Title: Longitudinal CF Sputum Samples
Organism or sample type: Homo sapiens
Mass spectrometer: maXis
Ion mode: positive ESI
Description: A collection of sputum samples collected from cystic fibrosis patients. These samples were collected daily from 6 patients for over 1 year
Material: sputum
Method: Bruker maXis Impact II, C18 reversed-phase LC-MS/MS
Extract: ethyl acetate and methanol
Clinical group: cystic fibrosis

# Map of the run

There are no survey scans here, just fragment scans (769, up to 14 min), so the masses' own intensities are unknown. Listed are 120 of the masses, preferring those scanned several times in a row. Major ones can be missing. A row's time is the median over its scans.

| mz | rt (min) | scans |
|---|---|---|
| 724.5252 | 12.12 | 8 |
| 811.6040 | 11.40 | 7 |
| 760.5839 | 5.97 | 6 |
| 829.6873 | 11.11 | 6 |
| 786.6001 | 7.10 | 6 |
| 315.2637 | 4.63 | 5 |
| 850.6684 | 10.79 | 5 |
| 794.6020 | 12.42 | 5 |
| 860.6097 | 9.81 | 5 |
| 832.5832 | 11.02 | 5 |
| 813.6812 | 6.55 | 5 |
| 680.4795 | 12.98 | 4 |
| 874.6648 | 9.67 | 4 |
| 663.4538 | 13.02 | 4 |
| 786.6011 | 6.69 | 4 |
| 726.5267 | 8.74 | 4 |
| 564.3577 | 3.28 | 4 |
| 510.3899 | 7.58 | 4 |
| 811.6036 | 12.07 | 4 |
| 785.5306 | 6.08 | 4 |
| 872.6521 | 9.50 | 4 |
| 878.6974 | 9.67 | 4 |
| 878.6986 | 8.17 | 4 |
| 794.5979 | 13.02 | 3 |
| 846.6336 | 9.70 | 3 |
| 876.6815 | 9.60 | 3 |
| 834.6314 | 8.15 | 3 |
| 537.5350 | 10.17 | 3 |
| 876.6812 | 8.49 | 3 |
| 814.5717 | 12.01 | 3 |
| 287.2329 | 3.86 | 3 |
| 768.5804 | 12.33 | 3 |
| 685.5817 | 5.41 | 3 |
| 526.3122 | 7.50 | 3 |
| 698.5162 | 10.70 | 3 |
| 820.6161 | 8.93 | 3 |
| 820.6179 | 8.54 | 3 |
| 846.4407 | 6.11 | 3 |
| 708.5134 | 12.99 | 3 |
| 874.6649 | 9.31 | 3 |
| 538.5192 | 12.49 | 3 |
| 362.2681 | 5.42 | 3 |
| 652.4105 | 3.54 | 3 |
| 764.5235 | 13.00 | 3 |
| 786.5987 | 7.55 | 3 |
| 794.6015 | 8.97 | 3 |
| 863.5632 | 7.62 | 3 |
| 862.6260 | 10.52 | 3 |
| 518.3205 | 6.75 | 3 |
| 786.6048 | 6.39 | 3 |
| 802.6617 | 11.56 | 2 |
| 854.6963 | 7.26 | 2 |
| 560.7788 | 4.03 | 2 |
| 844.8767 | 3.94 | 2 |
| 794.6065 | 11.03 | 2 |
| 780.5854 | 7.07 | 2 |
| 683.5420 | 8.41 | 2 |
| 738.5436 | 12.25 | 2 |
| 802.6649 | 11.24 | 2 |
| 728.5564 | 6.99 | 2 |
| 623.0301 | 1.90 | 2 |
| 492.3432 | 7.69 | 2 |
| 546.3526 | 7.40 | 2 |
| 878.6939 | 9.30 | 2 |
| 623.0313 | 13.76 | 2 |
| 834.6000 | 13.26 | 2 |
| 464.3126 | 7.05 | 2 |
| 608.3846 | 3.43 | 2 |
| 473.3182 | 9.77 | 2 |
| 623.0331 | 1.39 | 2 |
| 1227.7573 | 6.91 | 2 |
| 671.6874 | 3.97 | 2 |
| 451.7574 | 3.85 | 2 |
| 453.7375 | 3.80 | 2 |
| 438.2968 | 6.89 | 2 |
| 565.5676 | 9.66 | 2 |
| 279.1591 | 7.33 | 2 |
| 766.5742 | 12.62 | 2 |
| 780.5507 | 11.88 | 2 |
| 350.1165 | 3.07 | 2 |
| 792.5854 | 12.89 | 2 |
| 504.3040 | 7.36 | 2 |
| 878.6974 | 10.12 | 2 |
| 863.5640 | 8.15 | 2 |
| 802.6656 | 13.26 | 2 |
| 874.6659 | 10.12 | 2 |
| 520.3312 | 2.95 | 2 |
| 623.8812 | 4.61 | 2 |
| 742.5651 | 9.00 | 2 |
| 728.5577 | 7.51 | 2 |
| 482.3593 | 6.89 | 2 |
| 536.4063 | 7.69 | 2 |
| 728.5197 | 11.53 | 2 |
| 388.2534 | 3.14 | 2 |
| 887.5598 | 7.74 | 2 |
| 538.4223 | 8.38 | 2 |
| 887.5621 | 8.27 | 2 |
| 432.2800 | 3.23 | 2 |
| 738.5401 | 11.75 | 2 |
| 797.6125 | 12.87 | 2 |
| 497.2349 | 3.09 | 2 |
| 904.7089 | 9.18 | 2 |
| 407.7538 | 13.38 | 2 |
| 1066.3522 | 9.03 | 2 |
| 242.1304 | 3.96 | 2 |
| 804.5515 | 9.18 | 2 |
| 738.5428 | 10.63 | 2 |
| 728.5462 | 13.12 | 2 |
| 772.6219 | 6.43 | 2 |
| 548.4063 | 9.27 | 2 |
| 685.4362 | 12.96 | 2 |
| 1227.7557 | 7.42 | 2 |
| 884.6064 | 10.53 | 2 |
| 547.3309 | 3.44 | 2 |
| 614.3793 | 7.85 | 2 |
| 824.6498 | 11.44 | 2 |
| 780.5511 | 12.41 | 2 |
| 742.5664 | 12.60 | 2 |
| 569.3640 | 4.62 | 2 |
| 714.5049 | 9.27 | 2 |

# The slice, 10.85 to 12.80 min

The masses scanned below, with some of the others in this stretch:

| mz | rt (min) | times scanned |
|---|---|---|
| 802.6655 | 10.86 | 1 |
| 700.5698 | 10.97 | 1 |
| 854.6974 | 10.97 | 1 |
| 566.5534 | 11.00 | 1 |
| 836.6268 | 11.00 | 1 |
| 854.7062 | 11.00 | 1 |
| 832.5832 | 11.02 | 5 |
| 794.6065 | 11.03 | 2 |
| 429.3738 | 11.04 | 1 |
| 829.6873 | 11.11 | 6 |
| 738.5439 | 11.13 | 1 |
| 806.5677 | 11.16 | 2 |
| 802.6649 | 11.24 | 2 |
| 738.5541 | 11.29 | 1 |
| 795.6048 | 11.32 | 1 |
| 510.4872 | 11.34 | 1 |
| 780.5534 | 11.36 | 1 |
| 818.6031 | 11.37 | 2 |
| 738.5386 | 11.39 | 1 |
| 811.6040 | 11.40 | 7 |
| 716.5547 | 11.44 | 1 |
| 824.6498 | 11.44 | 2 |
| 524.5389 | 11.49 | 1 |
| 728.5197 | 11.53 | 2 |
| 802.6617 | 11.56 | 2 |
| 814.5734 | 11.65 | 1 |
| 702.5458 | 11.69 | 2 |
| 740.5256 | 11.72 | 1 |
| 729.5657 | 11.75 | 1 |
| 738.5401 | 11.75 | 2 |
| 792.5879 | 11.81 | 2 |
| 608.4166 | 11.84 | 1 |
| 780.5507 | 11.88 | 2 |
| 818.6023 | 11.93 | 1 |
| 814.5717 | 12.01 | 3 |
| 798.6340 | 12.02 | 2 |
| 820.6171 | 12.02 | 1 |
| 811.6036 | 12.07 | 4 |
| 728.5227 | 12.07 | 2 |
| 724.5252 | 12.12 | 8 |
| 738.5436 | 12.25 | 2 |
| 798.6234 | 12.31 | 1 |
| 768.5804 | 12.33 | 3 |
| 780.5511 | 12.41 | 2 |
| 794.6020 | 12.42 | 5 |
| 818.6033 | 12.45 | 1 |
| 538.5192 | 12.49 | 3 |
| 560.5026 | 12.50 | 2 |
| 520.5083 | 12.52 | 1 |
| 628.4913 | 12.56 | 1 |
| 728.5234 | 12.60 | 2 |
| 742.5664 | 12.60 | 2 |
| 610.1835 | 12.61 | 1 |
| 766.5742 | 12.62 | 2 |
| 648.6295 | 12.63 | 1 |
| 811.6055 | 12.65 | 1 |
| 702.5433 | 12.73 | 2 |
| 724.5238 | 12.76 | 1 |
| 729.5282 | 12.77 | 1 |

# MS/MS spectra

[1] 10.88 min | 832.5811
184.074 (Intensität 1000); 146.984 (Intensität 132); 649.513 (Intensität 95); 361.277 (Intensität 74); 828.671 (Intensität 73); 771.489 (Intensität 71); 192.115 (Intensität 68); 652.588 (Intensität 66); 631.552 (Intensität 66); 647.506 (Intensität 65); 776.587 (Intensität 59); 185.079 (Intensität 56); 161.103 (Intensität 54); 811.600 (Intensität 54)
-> Lipid PC 40:7 (C48H82NO8P, [M+H]+); chains and positions are not fixed.
Peak formulas, by exact mass: 146.984 C4H4O4P+ | 652.588 C40H78NO5+

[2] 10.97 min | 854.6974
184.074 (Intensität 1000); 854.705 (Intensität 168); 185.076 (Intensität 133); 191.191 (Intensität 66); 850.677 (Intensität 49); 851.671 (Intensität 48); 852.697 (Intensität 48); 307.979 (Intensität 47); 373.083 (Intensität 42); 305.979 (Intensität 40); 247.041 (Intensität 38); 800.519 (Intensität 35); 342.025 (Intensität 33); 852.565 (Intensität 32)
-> Level 3: PC O-42:3 | C50H96NO7P | [M+H]+. Sum composition; the individual chains are not resolved.

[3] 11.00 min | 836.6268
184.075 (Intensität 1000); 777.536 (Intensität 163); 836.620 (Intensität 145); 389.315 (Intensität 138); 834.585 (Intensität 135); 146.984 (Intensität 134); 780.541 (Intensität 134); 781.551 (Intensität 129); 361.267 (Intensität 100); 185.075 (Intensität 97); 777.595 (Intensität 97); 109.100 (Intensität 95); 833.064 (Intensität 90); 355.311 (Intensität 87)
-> Best ion formula, uncertain: C47H87N3O7P+. This ion alone may not settle the call.

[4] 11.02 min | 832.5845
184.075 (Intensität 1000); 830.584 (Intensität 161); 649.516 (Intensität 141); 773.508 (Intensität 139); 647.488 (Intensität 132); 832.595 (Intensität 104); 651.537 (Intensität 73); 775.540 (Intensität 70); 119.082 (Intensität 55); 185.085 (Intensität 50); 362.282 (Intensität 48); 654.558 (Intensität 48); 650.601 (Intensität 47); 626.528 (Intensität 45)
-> Likely formula C48H82NO8P ([M+H]+, ion C48H83NO8P+). Likely class: Glycerophospholipids.
Peak formulas, by exact mass: 362.282 C19H41NO3P+ | 626.528 C37H73NO4P+ | 651.537 C43H71O4+ | 654.558 C39H77NO4P+ | 832.595 C48H83NO8P+ precursor

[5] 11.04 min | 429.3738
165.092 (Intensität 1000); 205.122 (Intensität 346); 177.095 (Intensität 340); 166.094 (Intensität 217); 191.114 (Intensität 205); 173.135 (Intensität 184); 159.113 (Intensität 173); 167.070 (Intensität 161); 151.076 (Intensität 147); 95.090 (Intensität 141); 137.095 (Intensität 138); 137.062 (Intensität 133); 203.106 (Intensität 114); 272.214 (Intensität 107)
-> Ion formula C29H49O2+; adduct and structure open. This scan alone may not settle the call.

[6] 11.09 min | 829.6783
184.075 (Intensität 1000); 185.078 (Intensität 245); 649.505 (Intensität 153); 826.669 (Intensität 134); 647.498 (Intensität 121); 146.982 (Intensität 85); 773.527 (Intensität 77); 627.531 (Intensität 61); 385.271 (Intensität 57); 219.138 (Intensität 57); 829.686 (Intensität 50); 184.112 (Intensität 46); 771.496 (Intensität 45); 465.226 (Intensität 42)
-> Best ion formula, uncertain: C47H94N2O7P+.

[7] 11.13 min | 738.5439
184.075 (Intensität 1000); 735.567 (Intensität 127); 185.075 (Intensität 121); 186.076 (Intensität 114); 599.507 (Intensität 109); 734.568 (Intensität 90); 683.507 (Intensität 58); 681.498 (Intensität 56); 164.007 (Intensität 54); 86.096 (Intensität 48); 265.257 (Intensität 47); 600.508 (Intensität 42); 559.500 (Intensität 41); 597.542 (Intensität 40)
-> [M+H]+ of PC O-34:5, C42H76NO7P (rule-based lipid annotation). Sum composition; the individual chains are not resolved.
Peak formulas, by exact mass: 86.096 C5H12N+ | 186.076 C8H12NO4+ | 599.507 C39H67O4+

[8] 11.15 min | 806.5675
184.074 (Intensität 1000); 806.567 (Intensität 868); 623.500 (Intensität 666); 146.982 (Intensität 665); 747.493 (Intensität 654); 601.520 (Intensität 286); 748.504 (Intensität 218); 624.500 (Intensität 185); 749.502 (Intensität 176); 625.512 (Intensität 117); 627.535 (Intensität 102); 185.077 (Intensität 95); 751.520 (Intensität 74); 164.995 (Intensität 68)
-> Likely formula C46H80NO8P ([M+H]+, ion C46H81NO8P+). Likely class: Glycerophospholipids.
Peak formulas, by exact mass: 164.995 C4H6O5P+ | 601.520 C39H69O4+ | 623.500 C34H72O7P+ | 627.535 C41H71O4+ | 748.504 C43H73O8P+• | 749.502 C42H72NO8P+•

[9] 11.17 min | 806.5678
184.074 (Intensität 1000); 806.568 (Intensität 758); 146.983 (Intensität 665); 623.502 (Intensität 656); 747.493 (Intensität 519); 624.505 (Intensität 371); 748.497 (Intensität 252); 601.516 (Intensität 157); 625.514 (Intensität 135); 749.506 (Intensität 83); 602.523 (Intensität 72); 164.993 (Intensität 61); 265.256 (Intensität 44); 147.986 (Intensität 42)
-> Likely formula C46H80NO8P ([M+H]+, ion C46H81NO8P+). Likely class: Glycerophospholipids.
Peak formulas, by exact mass: 146.983 C4H4O4P+ | 747.493 C43H72O8P+ | 806.568 C46H81NO8P+ precursor

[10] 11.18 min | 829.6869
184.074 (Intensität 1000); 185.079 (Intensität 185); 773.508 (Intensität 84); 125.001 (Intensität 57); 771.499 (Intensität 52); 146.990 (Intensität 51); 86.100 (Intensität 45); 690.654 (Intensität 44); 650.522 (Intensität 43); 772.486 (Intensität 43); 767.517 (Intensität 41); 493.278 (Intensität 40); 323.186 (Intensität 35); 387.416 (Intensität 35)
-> Likely the lipid PC O-40:2 (C48H94NO7P, [M+H]+). The selected precursor is its M+1 isotope peak.

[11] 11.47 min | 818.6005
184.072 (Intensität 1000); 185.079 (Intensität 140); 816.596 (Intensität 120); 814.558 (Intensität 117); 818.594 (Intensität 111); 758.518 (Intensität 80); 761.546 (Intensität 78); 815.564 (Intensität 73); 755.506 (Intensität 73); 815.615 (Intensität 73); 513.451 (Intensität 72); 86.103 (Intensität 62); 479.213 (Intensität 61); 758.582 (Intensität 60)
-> Level 3: PC O-40:7 | C48H84NO7P | [M+H]+.
Peak formulas, by exact mass: 758.582 C46H81NO5P+ | 761.546 C45H78O7P+

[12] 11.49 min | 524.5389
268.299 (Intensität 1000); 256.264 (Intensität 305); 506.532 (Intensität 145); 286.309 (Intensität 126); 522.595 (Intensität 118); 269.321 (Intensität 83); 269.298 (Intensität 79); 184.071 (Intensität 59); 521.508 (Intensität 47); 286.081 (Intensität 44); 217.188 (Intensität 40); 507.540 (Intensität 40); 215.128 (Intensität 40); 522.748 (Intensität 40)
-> Likely formula C34H69NO2 ([M+H]+, ion C34H70NO2+).
Peak formulas, by exact mass: 256.264 C16H34NO+ | 268.299 C18H38N+ | 269.321 C19H41+ | 286.309 C18H40NO+ | 506.532 C34H68NO+
Chance of each structure for C34H69NO2 [M+H]+: N-[(2S,3R)-3-hydroxyoctadecan-2-yl]hexadecanamide, CCCCCCCCCCCCCCCC(=O)NC(C)C(O)CCCCCCCCCCCCCCC: 11% | other: 89%

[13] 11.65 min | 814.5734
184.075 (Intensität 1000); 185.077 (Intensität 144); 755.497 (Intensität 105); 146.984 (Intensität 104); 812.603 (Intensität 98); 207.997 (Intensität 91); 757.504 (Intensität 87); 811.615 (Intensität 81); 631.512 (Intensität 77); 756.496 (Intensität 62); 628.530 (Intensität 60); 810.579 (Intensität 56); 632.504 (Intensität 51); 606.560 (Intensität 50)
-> Best ion formula, uncertain: C48H81NO7P+.

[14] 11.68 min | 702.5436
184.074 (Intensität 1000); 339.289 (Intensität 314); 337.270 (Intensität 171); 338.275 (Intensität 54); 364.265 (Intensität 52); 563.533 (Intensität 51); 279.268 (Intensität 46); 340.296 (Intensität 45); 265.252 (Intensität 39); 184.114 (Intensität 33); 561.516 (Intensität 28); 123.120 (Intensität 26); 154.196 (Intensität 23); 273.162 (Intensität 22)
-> Ion formula C39H77NO7P+; adduct and structure open. Likely class: Glycerophospholipids.
Peak formulas, by exact mass: 279.268 C19H35O+ | 339.289 C21H39O3+ | 364.265 C25H34NO+

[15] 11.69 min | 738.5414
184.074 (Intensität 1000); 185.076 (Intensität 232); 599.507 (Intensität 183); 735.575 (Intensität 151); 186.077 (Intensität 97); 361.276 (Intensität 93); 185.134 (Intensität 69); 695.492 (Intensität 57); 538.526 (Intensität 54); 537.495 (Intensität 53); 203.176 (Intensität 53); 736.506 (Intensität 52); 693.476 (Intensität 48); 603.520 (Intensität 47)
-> [M+H]+ of PC O-34:5, C42H76NO7P (rule-based lipid annotation). Sum composition; the individual chains are not resolved.
Peak formulas, by exact mass: 361.276 C23H37O3+

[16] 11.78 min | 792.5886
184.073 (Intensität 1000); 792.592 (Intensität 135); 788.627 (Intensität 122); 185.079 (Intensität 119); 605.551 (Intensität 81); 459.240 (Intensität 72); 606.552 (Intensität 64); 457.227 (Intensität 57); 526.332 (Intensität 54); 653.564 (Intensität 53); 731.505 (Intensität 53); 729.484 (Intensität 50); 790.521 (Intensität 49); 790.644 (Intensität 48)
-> ether phosphatidylcholine; PC O-38:6; C46H82NO7P; [M+H]+. Sum composition; the individual chains are not resolved.
Peak formulas, by exact mass: 526.332 C28H49NO6P+ | 605.551 C39H73O4+ | 653.564 C40H78O4P+ | 792.592 C46H83NO7P+ precursor

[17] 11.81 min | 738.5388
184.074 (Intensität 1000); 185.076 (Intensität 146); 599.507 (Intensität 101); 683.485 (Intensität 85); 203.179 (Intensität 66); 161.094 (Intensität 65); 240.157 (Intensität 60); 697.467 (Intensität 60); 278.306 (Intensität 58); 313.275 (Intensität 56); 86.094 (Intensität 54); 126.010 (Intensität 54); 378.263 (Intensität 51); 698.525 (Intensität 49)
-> ether phosphatidylcholine; PC O-34:5; C42H76NO7P; [M+H]+.
Peak formulas, by exact mass: 203.179 C15H23+ | 313.275 C19H37O3+ | 378.263 C22H36NO4+ | 599.507 C39H67O4+

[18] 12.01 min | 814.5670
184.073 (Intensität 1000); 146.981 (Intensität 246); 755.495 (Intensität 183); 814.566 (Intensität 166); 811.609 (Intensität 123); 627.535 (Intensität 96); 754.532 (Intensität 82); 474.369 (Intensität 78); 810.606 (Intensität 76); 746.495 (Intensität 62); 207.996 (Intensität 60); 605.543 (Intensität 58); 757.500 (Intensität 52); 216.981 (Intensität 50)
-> Best ion formula, uncertain: C46H82NNaO7P+. This ion alone may not settle the call.
Peak formulas, by exact mass: 146.981 C2H5NaO4P+ | 814.566 C46H82NNaO7P+ precursor

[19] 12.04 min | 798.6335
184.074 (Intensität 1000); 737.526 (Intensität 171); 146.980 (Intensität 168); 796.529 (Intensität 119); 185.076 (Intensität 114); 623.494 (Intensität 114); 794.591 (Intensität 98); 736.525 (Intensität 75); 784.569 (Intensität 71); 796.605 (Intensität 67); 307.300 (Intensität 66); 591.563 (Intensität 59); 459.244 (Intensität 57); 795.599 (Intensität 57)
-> Likely formula C46H88NO7P ([M+H]+, ion C46H89NO7P+). Likely class: Glycerophospholipids.
Peak formulas, by exact mass: 307.300 C21H39O+

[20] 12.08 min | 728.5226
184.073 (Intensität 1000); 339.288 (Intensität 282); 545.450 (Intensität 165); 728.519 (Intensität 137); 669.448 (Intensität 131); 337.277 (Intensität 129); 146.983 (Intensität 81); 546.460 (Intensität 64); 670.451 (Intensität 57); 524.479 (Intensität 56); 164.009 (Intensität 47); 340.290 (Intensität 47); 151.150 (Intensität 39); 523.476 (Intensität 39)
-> Likely formula C40H74NO8P ([M+H]+, ion C40H75NO8P+). Likely class: Glycerophospholipids.
Peak formulas, by exact mass: 337.277 C24H35N+• | 669.448 C37H66O8P+

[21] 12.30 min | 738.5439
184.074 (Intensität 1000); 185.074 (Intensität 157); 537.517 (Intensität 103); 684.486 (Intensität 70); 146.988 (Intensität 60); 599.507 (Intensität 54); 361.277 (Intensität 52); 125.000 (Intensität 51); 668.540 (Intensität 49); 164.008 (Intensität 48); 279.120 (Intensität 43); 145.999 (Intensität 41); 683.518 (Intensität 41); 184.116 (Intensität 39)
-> Level 3: PC O-34:5 | C42H76NO7P | [M+H]+.
Peak formulas, by exact mass: 125.000 C2H6O4P+ | 668.540 C39H75NO5P+

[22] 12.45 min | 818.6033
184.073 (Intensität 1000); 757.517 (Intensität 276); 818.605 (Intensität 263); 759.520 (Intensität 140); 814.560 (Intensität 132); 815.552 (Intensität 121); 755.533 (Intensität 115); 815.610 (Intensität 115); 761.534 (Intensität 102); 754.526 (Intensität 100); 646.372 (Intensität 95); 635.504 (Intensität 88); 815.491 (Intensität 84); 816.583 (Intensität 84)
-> Level 3: PC O-40:7 | C48H84NO7P | [M+H]+.
Peak formulas, by exact mass: 761.534 C44H76NO7P+• | 818.605 C48H85NO7P+ precursor

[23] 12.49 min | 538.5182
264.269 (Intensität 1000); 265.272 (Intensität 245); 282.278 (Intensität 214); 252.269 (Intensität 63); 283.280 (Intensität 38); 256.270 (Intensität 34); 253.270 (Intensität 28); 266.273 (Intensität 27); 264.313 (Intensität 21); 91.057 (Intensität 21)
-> Cer 18:1;O2/16:0, C34H67NO3, [M+H]+; ceramide by its class-specific fragments. Double-bond positions are not determined.
Peak formulas, by exact mass: 252.269 C17H34N+ | 264.269 C18H34N+

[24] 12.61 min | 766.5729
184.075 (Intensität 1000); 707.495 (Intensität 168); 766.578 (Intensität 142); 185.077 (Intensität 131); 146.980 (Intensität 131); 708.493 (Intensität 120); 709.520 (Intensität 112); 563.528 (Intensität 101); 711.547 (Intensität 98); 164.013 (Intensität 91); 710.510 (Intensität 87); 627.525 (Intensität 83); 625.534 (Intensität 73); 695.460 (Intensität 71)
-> Ion formula C44H81NO7P+; adduct and structure open.

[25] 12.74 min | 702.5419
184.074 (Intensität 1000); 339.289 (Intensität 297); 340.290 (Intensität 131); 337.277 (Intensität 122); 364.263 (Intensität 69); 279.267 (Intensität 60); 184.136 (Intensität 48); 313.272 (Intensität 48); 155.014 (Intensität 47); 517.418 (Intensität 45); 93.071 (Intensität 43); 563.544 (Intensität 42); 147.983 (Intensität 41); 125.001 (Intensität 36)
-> Ion formula C39H77NO7P+; adduct and structure open. Likely class: Glycerophospholipids.
Peak formulas, by exact mass: 93.071 C7H9+ | 279.267 C19H35O+ | 337.277 C24H35N+• | 339.289 C21H39O3+ | 364.263 C25H34NO+

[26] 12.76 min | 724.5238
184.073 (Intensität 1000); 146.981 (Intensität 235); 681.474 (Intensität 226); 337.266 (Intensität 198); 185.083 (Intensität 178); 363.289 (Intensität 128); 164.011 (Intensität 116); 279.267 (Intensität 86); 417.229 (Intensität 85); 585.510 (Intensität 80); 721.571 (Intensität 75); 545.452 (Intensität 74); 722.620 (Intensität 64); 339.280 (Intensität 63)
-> Ion formula C39H76NNaO7P+; adduct and structure open. Likely class: Glycerophospholipids. This ion alone may not settle the call.
Peak formulas, by exact mass: 146.981 C2H5NaO4P+ | 279.267 C17H36NaO+ | 363.289 C23H39O3+

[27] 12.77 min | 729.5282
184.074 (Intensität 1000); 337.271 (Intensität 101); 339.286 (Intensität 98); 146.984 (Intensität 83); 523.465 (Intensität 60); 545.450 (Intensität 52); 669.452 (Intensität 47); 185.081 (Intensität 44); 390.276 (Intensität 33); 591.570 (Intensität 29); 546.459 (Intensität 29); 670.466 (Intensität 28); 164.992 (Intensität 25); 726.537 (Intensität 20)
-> Tentatively the lipid PC 32:3 (C40H74NO8P, [M+H]+). The selected precursor is its M+1 isotope peak.

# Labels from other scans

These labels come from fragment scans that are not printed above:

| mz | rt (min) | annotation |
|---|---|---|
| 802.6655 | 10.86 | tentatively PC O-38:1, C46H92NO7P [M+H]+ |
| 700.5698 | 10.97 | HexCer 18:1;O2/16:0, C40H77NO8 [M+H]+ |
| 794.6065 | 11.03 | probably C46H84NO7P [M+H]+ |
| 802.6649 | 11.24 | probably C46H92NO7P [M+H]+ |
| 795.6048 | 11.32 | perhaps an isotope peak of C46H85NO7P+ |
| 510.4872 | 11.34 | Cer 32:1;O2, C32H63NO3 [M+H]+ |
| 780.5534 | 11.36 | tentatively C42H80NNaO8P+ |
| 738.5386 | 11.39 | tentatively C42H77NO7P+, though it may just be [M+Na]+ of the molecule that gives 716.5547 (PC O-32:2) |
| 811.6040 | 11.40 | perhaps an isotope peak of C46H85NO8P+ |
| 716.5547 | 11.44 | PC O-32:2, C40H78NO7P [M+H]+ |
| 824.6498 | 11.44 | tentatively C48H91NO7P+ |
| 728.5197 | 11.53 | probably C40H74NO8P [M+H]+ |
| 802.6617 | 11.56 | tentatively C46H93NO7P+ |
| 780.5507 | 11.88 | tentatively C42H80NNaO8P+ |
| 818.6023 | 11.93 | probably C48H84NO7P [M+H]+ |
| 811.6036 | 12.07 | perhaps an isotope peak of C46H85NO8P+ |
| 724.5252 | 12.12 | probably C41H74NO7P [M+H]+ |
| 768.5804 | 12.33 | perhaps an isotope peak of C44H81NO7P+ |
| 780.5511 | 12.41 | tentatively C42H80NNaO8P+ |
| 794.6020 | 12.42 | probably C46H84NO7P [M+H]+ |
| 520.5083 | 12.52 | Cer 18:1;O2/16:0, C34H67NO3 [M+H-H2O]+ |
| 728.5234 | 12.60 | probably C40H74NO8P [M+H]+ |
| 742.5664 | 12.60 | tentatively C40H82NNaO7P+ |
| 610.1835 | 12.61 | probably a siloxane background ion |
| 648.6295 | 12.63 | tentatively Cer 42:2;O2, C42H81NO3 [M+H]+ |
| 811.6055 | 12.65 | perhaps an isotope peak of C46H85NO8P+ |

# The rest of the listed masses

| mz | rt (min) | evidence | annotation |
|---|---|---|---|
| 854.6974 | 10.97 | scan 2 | PC O-42:3, C50H96NO7P [M+H]+ |
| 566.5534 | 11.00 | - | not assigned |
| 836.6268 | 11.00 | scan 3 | tentatively C47H87N3O7P+ |
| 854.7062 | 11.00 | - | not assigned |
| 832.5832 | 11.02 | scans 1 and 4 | PC 40:7, C48H82NO8P [M+H]+ |
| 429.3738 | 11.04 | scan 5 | probably C29H49O2+ |
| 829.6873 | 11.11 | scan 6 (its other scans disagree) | tentatively C47H94N2O7P+ |
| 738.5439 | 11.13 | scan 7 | PC O-34:5, C42H76NO7P [M+H]+ |
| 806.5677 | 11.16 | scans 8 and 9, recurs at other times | probably C46H80NO8P [M+H]+ (perhaps background, or a peak's tail) |
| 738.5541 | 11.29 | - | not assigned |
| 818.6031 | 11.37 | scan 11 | PC O-40:7, C48H84NO7P [M+H]+ |
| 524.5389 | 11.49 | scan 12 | probably C34H69NO2 [M+H]+ |
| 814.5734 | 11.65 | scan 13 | tentatively C48H81NO7P+ |
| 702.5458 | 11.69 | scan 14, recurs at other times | C39H77NO7P+ (perhaps background, or a peak's tail) |
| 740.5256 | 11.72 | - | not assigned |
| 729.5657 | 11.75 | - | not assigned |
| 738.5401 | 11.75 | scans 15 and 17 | PC O-34:5, C42H76NO7P [M+H]+ |
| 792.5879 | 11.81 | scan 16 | PC O-38:6, C46H82NO7P [M+H]+ |
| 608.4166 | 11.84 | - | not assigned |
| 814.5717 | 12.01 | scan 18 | tentatively C46H82NNaO7P+ |
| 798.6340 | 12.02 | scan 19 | probably C46H88NO7P [M+H]+ |
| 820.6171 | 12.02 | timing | probably [M+Na]+ of the molecule that gives 798.6340 (C46H88NO7P) |
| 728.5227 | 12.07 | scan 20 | probably C40H74NO8P [M+H]+ |
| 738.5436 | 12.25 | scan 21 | PC O-34:5, C42H76NO7P [M+H]+ |
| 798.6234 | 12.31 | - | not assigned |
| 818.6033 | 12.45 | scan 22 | PC O-40:7, C48H84NO7P [M+H]+ |
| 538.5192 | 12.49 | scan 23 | Cer 18:1;O2/16:0, C34H67NO3 [M+H]+ |
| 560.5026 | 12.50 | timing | probably [M+Na]+ of the molecule that gives 538.5192 (Cer 18:1;O2/16:0) |
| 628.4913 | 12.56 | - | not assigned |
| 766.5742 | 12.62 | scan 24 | probably C44H81NO7P+ |
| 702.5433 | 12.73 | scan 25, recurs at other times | C39H77NO7P+ (perhaps background, or a peak's tail) |
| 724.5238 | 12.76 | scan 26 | probably C39H76NNaO7P+ |
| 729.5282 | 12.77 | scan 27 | perhaps an isotope peak of C40H75NO8P+ |

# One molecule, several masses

- At 12.02 min, 2 masses probably come from one molecule, C46H88NO7P: 798.6340 [M+H]+ and 820.6171 [M+Na]+.
- At 12.49 min, 2 masses probably come from one molecule, Cer 18:1;O2/16:0 (C34H67NO3): 538.5192 [M+H]+ and 560.5026 [M+Na]+.